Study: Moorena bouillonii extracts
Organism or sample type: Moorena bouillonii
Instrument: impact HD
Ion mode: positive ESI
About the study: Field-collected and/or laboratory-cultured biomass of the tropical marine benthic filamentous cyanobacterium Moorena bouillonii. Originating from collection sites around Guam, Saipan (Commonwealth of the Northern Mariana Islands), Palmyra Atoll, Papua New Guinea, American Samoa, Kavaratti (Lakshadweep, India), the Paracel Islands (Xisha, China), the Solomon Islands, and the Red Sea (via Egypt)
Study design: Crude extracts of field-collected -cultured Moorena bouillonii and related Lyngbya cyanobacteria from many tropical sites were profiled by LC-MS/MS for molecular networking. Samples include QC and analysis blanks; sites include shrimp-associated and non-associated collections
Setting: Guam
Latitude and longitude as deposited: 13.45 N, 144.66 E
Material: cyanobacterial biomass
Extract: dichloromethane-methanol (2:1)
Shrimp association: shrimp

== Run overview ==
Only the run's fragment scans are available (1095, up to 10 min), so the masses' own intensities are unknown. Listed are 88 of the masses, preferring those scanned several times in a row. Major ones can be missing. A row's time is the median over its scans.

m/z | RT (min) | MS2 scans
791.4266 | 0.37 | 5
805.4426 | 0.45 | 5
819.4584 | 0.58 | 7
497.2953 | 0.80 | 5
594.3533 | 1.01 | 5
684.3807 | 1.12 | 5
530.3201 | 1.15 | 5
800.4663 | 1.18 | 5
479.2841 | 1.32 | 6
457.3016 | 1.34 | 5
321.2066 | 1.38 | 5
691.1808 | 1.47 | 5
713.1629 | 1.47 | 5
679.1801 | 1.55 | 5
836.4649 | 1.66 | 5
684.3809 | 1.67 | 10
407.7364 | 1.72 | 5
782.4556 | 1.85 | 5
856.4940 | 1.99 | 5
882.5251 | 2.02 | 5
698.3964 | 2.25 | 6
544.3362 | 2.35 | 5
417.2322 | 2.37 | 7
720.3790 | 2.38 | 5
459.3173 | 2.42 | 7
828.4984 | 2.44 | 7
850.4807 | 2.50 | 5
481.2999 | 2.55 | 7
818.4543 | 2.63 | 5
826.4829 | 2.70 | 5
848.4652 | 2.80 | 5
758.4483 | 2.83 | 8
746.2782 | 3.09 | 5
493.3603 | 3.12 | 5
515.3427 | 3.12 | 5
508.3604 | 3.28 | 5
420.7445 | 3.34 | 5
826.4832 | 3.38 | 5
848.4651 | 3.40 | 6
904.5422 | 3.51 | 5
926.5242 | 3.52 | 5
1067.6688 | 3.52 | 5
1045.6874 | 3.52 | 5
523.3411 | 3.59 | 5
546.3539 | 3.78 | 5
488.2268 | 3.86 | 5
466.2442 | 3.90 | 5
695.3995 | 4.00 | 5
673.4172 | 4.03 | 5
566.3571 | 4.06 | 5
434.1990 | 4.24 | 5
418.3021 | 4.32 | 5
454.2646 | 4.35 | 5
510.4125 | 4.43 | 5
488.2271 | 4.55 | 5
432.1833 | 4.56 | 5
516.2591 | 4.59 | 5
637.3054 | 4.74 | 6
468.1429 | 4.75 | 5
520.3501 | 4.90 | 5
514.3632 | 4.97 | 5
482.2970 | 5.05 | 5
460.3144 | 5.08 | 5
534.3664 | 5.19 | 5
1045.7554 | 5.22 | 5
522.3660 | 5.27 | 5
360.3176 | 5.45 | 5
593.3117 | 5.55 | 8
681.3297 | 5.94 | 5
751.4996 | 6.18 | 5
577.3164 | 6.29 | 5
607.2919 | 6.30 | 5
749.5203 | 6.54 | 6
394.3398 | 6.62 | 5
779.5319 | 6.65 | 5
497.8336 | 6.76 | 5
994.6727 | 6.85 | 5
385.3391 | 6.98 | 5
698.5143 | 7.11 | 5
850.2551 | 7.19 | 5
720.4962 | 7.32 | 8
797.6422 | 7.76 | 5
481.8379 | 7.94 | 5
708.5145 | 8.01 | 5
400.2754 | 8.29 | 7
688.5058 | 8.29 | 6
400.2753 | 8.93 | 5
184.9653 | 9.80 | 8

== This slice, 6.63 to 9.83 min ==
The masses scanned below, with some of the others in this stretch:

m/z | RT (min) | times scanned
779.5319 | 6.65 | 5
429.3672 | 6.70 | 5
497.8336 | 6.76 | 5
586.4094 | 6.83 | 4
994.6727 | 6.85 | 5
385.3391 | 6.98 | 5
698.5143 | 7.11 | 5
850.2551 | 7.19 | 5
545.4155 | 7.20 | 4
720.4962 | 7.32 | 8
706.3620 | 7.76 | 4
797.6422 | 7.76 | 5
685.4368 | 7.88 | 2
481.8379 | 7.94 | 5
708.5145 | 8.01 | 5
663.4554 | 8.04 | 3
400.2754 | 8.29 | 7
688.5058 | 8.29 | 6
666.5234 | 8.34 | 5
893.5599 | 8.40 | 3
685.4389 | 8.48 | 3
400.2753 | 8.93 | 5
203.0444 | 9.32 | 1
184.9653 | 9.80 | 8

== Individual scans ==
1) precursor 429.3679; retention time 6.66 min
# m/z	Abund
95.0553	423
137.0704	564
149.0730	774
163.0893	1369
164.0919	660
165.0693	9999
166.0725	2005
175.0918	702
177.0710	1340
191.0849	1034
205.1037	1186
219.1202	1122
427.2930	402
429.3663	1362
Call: Ranked ion formulas (unconfirmed): C24H49N2O4+, score 0.10.

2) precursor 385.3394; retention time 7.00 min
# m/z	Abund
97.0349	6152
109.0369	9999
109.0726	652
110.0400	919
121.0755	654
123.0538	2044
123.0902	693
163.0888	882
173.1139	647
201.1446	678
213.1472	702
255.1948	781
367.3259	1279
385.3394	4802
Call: Small ions: 121.0755 C7H9N2+.

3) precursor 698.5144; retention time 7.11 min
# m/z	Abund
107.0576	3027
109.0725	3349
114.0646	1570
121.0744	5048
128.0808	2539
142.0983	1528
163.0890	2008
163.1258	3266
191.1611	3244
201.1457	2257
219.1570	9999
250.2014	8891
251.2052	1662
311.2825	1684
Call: Unassigned.

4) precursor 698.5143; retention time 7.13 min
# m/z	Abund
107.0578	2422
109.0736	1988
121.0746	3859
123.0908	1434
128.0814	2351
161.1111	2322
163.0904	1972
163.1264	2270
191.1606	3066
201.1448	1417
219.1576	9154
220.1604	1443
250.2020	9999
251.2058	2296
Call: Small ions: 128.0814 C5H10N3O+.

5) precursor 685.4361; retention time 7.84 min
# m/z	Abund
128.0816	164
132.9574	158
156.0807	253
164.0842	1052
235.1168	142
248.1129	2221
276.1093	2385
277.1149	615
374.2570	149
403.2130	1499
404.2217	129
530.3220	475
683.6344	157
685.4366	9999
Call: Composition C42H63NaO4P+; not identified further. This ion alone may not settle the call.

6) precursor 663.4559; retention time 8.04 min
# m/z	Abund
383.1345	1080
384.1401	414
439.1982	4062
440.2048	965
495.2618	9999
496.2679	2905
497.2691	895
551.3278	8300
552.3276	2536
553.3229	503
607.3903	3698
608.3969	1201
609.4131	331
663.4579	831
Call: Composition C42H64O4P+; not identified further. A better scan would help confirm this.

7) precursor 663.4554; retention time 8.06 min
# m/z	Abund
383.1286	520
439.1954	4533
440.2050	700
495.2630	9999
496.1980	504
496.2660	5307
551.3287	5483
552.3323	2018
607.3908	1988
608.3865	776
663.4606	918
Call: Composition C42H64O4P+; not identified further. A better scan would help confirm this.

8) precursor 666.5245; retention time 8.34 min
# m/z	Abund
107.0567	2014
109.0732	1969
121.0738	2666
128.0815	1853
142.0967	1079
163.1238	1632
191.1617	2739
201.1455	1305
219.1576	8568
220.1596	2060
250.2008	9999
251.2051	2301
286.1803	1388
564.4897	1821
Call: Small ions: 128.0815 C5H10N3O+.

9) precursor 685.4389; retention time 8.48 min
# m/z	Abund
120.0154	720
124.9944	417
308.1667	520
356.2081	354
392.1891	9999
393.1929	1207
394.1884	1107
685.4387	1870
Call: [M+Na]+ of C42H63O4P; best candidate, uncertain: Tris(2,4-di-tert-butylphenyl)phosphate, CC(C)(C)c1ccc(OP(=O)(Oc2ccc(C(C)(C)C)cc2C(C)(C)C)Oc2ccc(C(C)(C)C)cc2C(C)(C)C)c(C(C)(C)C)c1. This ion alone may not settle the call. Estimated probability 0.54.

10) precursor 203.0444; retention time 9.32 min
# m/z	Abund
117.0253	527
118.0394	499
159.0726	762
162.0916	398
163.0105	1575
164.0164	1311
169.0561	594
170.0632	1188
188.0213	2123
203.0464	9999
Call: Mass differences fit H2S to 169.0561.

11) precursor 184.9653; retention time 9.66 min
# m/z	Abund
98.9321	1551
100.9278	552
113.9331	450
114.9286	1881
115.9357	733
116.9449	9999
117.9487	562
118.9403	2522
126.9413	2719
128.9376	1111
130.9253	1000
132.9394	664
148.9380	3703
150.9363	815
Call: Likely inorganic or metal-containing ion. Estimated probability 0.80.

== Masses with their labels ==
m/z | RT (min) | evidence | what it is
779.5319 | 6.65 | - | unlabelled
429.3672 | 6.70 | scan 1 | unlabelled
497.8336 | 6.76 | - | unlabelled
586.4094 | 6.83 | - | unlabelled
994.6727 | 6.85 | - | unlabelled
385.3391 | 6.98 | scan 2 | unlabelled
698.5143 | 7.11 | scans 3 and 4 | unlabelled
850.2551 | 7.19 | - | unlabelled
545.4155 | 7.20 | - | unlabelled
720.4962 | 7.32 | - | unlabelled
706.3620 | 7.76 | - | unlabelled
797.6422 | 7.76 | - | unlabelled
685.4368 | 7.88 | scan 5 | probably C42H63NaO4P+
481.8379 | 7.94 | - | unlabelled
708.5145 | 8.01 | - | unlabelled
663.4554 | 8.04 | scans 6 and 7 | probably C42H64O4P+
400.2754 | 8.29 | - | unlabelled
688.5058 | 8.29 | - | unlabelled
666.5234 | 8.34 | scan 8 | unlabelled
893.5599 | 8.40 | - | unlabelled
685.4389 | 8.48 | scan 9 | tentatively Tris(2,4-di-tert-butylphenyl)phosphate, C42H63O4P [M+Na]+, usually a lab contaminant
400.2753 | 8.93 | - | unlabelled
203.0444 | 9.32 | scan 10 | unlabelled
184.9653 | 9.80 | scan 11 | probably an inorganic or metal-containing ion